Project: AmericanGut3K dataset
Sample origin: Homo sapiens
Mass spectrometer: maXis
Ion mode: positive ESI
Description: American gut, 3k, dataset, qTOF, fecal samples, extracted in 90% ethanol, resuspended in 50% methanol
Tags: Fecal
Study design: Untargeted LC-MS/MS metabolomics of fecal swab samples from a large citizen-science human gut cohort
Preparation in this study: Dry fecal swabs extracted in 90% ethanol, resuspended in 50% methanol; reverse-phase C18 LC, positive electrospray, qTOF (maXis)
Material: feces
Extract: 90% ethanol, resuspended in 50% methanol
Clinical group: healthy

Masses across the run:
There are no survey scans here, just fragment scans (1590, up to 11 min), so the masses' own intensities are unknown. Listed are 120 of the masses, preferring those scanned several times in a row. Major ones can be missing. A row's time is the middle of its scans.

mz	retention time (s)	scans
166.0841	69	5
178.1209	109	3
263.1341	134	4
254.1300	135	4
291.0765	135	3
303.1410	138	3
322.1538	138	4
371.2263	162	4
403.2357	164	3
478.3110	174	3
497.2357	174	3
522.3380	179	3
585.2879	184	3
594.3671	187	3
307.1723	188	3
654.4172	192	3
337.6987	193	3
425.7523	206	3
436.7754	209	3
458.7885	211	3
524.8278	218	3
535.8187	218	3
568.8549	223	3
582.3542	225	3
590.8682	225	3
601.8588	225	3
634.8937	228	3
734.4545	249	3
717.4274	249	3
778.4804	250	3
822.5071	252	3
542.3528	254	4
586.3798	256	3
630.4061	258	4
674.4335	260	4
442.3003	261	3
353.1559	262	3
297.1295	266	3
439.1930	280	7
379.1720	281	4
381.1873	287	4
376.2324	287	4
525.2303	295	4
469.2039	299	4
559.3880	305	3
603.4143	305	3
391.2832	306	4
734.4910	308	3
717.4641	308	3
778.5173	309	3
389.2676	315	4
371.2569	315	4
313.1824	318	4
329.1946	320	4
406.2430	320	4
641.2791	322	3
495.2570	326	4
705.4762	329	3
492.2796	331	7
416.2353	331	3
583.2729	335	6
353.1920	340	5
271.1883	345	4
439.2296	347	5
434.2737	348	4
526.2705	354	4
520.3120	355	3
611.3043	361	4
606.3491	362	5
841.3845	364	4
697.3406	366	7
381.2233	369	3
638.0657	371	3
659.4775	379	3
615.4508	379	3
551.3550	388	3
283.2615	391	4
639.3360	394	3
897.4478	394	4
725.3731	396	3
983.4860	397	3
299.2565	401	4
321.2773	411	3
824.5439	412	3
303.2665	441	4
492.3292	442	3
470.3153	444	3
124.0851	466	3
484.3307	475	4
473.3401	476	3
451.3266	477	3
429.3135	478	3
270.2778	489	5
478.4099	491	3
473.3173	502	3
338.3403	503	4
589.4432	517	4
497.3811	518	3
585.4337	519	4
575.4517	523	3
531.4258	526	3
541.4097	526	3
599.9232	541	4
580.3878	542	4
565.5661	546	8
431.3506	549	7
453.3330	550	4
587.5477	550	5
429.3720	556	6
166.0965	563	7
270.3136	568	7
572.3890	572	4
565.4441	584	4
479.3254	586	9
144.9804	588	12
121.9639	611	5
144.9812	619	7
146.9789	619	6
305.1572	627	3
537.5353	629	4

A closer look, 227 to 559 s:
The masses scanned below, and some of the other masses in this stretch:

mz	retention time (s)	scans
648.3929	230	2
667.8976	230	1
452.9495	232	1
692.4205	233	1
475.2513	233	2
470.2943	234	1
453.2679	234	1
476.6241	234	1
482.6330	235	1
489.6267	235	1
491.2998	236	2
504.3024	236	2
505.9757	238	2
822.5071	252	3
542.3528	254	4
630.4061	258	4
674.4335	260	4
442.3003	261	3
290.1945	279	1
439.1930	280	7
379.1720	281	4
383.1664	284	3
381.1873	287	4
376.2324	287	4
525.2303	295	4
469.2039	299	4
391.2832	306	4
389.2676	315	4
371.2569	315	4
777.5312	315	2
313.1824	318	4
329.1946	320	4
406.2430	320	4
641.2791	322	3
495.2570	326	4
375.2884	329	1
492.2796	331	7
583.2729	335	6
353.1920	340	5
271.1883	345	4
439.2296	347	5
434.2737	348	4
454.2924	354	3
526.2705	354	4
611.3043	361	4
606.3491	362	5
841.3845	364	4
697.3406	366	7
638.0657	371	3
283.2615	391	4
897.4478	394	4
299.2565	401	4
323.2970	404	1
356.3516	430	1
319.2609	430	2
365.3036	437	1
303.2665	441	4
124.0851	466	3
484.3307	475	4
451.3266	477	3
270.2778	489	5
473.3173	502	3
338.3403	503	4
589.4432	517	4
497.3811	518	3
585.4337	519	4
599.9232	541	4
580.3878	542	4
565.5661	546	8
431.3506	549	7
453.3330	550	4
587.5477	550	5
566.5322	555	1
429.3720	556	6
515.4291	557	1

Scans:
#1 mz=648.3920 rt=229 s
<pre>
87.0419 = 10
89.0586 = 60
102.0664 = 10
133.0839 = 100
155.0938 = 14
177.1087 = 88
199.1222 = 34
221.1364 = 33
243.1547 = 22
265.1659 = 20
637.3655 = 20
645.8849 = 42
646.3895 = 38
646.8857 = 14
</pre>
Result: Best ion formula, uncertain: C32H58NO12+. A better scan would help confirm this. Much of the strong signal is not assigned to this ion.

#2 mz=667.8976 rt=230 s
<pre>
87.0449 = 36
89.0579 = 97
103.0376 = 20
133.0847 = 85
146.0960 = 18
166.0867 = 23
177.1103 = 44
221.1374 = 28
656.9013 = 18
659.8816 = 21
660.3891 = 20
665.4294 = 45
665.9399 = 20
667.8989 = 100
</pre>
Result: Small ions: 166.0867 C9H12NO2+, 146.0960 C10H12N+, 87.0449 C4H7O2+.

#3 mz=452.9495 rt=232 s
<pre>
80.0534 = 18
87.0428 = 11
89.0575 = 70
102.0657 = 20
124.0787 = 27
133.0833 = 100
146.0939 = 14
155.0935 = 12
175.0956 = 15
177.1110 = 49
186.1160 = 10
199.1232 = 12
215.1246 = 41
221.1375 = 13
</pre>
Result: Small ions: 102.0657 C3H8N3O+, 87.0428 C4H7O2+. Candidate ion formulas, none certain: C12H17BrCl2KN4O3+ 0.26.

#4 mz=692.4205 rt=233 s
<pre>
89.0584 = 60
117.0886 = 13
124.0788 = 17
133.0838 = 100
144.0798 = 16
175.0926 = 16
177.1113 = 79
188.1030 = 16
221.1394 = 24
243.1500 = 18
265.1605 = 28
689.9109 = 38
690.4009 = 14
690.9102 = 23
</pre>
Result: Best ion formula, uncertain: C34H62NO13+. A better scan would help confirm this.

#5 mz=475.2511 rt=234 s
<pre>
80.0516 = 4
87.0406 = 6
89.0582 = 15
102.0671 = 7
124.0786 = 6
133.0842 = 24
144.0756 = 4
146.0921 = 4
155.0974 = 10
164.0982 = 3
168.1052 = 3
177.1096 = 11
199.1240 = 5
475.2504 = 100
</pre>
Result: Best ion formula, uncertain: C21H40NaO10+. Another ion of the same compound would help confirm this.

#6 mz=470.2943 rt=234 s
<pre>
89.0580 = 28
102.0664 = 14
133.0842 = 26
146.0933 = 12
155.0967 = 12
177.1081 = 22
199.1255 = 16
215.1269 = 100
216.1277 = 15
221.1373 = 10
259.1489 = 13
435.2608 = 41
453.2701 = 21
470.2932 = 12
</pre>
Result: Best ion formula, uncertain: C21H44NO10+. A better scan would help confirm this.

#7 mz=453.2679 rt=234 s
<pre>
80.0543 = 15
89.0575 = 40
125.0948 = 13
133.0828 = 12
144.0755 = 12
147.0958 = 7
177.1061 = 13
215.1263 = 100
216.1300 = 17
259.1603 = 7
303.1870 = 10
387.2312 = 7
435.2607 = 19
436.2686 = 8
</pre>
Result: Best ion formula, uncertain: C21H41O10+. A better scan would help confirm this.

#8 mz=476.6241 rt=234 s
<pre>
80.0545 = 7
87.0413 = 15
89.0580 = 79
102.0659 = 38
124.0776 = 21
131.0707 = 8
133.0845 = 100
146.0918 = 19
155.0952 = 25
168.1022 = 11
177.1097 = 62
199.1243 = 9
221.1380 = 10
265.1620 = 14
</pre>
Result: Small ions: 146.0918 C5H12N3O2+, 131.0707 C6H11O3+.

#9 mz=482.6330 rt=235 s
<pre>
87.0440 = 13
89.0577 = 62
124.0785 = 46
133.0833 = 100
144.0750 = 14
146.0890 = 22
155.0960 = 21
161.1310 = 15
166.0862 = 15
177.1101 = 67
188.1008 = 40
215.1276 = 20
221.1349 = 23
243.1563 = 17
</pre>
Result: Small ions: 87.0440 C4H7O2+.

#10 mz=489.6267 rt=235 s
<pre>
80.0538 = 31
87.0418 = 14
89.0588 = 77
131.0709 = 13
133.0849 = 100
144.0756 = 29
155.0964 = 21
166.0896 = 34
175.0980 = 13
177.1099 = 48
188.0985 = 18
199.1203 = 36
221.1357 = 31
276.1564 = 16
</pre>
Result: Small ions: 144.0756 C5H10N3O2+, 131.0709 C6H11O3+, 89.0588 C4H9O2+.

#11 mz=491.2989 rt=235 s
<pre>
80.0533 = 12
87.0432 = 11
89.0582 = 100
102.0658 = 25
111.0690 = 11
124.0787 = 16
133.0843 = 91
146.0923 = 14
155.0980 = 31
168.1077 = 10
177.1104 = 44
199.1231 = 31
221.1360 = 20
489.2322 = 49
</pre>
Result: Best ion formula, uncertain: C28H43O7+. A better scan would help confirm this. Much of the strong signal is not assigned to this ion.

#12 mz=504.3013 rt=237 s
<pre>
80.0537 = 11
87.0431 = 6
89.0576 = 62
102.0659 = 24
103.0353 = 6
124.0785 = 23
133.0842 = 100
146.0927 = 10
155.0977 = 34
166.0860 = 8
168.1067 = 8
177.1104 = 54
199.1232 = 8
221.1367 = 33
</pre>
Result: Best ion formula, uncertain: C21H46NO12+. A better scan would help confirm this. Much of the strong signal is not assigned to this ion.

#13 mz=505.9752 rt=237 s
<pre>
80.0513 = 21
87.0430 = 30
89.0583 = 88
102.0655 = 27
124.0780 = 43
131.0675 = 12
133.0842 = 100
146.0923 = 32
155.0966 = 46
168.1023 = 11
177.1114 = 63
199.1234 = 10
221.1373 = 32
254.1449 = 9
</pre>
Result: Small ions: 102.0655 C3H8N3O+, 87.0430 C4H7O2+.

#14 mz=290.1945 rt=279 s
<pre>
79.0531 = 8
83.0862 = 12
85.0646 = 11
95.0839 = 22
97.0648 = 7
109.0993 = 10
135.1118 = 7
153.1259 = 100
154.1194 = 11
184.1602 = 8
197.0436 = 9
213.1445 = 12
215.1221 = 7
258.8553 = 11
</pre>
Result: Best ion formula, uncertain: C14H28NO5+. Another ion of the same compound would help confirm this.

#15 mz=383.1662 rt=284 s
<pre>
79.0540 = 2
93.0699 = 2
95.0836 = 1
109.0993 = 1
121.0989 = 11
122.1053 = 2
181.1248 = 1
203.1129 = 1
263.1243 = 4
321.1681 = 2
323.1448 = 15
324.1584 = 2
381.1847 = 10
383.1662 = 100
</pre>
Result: Likely formula C17H28O8 ([M+Na]+, ion C17H28NaO8+). Class: Carboxylic acids and derivatives.
Candidates for C17H28O8 [M+Na]+, with the chance of each:
  4,6,8-triacetyloxynonan-2-yl acetate, CC(=O)OC(C)CC(CC(CC(C)OC(C)=O)OC(C)=O)OC(C)=O (24%)
  [5-acetyloxy-3,3-bis(2-acetyloxyethyl)pentyl] acetate, CC(=O)OCCC(CCOC(C)=O)(CCOC(C)=O)CCOC(C)=O (23%)
  [(2R,3R,4R,5S)-3,4,5-triacetyloxynonan-2-yl] acetate, CCCCC(OC(C)=O)C(OC(C)=O)C(OC(C)=O)C(C)OC(C)=O (8%)
  something else (45%)
Peak assignments:
  383.1662 C17H28NaO8+ (precursor)
  323.1448 C15H24NaO6+
  321.1681 C16H26NaO5+
  263.1243 C13H20NaO4+
  93.0699 C7H9+
  79.0540 C6H7+

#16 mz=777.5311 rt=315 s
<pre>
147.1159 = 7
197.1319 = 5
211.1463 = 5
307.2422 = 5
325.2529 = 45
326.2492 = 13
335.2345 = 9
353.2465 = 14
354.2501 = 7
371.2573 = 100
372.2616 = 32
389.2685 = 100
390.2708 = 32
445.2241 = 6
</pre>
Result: Ion formula C48H73O8+; adduct and structure open. Class: Steroids and steroid derivatives.
Peak assignments:
  389.2685 C24H37O4+
  371.2573 C24H35O3+
  353.2465 C24H33O2+
  335.2345 C24H31O+
  325.2529 C23H33O+
  307.2422 C23H31+
  211.1463 C16H19+
  197.1319 C15H17+
  147.1159 C11H15+

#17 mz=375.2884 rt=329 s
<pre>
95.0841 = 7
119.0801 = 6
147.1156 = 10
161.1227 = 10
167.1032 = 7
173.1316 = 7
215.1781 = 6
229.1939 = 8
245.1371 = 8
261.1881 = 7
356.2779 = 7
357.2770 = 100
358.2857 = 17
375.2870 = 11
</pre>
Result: Ion formula C24H39O3+; adduct and structure open. Class: Steroids and steroid derivatives.
Peak assignments:
  375.2870 C24H39O3+ (precursor)
  358.2857 C24H38O2+•
  357.2770 C24H37O2+
  229.1939 C17H25+
  215.1781 C16H23+
  173.1316 C13H17+
  147.1156 C11H15+

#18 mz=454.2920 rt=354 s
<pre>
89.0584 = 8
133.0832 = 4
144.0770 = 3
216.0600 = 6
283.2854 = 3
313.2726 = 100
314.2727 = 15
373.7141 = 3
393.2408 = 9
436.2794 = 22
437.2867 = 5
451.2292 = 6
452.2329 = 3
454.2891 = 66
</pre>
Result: LPE 16:0, C21H44NO7P, [M+H]+; lysophosphatidylethanolamine by its class-specific fragments.
Peak assignments:
  454.2891 C21H45NO7P+ (precursor)
  436.2794 C21H43NO6P+
  393.2408 C19H38O6P+
  313.2726 C19H37O3+

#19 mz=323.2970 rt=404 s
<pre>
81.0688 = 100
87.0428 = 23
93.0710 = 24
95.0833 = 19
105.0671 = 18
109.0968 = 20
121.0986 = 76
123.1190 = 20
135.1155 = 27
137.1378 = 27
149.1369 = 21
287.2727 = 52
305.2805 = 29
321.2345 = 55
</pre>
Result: Small ions: 87.0428 C4H7O2+.

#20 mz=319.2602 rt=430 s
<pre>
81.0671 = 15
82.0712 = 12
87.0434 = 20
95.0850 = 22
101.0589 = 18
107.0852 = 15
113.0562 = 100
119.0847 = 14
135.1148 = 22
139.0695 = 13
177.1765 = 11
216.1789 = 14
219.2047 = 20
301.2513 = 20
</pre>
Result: A weak lead: FA 19:1, C19H36O2, [M+Na]+.
Peak assignments:
  301.2513 C19H34NaO+
  119.0847 C9H11+
  113.0562 C4H10NaO2+
  107.0852 C8H11+
  101.0589 C5H9O2+
  95.0850 C7H11+
  87.0434 C4H7O2+

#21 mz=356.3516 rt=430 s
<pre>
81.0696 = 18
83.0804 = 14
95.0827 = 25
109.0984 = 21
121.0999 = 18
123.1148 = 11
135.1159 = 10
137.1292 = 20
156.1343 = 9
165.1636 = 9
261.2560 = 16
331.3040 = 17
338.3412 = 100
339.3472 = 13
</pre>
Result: Ion formula C22H46NO2+; adduct and structure open.
Peak assignments:
  338.3412 C22H44NO+
  261.2560 C19H33+
  165.1636 C12H21+
  135.1159 C10H15+
  121.0999 C9H13+
  81.0696 C6H9+

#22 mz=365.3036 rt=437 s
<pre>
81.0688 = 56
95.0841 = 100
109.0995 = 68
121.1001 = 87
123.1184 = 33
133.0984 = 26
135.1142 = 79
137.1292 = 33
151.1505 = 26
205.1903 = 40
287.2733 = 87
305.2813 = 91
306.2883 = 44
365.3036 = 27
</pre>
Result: Ion formula C23H41O3+; adduct and structure open. A better scan would help confirm this. Much of the strong signal is not assigned to this ion.

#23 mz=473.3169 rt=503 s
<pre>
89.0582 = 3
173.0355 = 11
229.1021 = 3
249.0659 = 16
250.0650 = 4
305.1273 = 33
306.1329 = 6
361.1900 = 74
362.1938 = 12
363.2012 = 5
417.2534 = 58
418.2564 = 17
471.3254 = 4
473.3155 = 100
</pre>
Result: Likely formula C29H45O3P ([M+H]+, ion C29H46O3P+). Class: Benzene and substituted derivatives.
Candidates for C29H45O3P [M+H]+, with the chance of each:
  CC(C)(C)c1ccc(OP(C)(=O)Oc2ccc(C(C)(C)C)cc2C(C)(C)C)c(C(C)(C)C)c1 (25%)
  bis(2,4-ditert-butylphenyl) methyl phosphite, COP(Oc1ccc(C(C)(C)C)cc1C(C)(C)C)Oc1ccc(C(C)(C)C)cc1C(C)(C)C (14%)
  Cc1cc(C(C)(C)C)c(OP(O)Oc2ccc(C(C)(C)C)cc2C(C)(C)C)c(C(C)(C)C)c1 (11%)
  something else (50%)
Peak assignments:
  473.3155 C29H46O3P+ (precursor)
  417.2534 C25H38O3P+
  361.1900 C21H30O3P+
  249.0659 C13H14O3P+
  229.1021 C18H13+
  173.0355 C7H10O3P+

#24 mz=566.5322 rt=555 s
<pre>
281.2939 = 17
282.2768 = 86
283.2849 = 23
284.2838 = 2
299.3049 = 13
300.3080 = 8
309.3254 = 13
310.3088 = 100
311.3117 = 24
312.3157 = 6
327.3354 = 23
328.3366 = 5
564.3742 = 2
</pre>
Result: Candidate ion formulas, none certain: C39H68NO+ 0.26.

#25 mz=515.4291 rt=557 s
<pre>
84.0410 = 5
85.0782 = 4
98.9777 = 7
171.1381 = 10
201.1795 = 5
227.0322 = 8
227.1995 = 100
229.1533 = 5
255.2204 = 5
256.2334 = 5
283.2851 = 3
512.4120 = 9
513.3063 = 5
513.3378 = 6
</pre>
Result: Likely formula C30H58O6 ([M+H]+, ion C30H59O6+).
Candidates for C30H58O6 [M+H]+, with the chance of each:
  2-[2-(2-dodecanoyloxyethoxy)ethoxy]ethyl dodecanoate, CCCCCCCCCCCC(=O)OCCOCCOCCOC(=O)CCCCCCCCCCC (45%)
  something else (55%)
Peak assignments:
  227.1995 C14H27O2+
  171.1381 C10H19O2+

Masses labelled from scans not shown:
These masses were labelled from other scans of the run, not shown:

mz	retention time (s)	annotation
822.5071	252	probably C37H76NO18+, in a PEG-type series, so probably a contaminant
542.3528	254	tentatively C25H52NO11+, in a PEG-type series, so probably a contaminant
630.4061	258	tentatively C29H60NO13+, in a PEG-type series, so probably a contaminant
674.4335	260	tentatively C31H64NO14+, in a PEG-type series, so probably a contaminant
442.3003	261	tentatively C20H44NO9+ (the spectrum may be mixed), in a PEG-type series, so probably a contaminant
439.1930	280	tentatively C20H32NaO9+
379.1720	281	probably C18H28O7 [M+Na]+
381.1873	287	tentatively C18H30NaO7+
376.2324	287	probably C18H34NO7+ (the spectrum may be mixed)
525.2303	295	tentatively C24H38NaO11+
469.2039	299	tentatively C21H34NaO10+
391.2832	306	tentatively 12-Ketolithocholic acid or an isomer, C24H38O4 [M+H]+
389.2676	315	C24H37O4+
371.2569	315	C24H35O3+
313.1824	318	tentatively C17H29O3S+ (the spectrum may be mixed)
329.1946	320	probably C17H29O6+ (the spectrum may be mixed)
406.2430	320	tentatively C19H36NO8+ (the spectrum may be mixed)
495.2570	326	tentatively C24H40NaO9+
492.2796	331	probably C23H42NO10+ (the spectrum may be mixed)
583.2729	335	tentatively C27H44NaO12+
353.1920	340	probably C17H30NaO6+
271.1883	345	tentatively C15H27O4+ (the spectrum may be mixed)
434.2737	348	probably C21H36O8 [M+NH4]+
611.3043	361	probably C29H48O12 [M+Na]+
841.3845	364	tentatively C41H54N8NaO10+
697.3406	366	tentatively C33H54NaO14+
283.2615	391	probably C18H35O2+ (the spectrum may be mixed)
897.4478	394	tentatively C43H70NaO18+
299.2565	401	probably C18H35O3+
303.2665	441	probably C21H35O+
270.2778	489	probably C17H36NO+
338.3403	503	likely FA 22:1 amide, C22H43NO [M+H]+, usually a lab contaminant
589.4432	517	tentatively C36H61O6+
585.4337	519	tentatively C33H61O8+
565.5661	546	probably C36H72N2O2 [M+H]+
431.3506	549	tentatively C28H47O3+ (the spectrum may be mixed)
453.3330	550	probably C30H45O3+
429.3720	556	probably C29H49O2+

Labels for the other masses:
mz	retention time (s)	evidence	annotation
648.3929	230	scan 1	tentatively C32H58NO12+ (the spectrum may be mixed), in a PEG-type series, so probably a contaminant
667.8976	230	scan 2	unassigned
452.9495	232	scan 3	unassigned
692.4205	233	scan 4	tentatively C34H62NO13+, in a PEG-type series, so probably a contaminant
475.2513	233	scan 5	tentatively C21H40NaO10+
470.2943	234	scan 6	tentatively C21H44NO10+
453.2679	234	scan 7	tentatively C21H41O10+
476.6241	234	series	likely a PEG-type polymer or detergent, in a series with steps of C2H4O
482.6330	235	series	likely a PEG-type polymer or detergent, in a series with steps of C2H4O
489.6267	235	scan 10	unassigned
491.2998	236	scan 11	tentatively C28H43O7+ (the spectrum may be mixed), in a PEG-type series, so probably a contaminant
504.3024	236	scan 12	tentatively C21H46NO12+ (the spectrum may be mixed)
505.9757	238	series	likely a PEG-type polymer or detergent, in a series with steps of C2H4O
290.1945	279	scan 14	tentatively C14H28NO5+
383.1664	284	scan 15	probably C17H28O8 [M+Na]+
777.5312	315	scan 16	C48H73O8+
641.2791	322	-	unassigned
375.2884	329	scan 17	C24H39O3+
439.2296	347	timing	probably [M+Na]+ of the molecule that gives 434.2737 (C21H36O8)
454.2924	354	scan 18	LPE 16:0, C21H44NO7P [M+H]+
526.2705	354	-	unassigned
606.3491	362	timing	probably [M+NH4]+ of the molecule that gives 611.3043 (C29H48O12)
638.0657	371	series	likely a PEG-type polymer or detergent, in a series with steps of C2H4O
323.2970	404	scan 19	unassigned
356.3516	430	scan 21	C22H46NO2+
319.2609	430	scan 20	tentatively FA 19:1, C19H36O2 [M+Na]+
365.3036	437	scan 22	probably C23H41O3+ (the spectrum may be mixed)
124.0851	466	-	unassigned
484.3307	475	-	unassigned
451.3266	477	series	likely a PEG-type polymer or detergent, in a series with steps of C2H4O
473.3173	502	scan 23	probably C29H45O3P [M+H]+
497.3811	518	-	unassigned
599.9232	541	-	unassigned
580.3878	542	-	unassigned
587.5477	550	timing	probably [M+Na]+ of the molecule that gives 565.5661 (C36H72N2O2)
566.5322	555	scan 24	unassigned
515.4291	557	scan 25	probably C30H58O6 [M+H]+

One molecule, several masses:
- At 348 s, 2 masses probably come from one molecule, C21H36O8: 434.2737 [M+NH4]+ and 439.2296 [M+Na]+.
- At 361 s, 2 masses probably come from one molecule, C29H48O12: 611.3043 [M+Na]+ and 606.3491 [M+NH4]+.
- At 546 s, 2 masses probably come from one molecule, C36H72N2O2: 565.5661 [M+H]+ and 587.5477 [M+Na]+.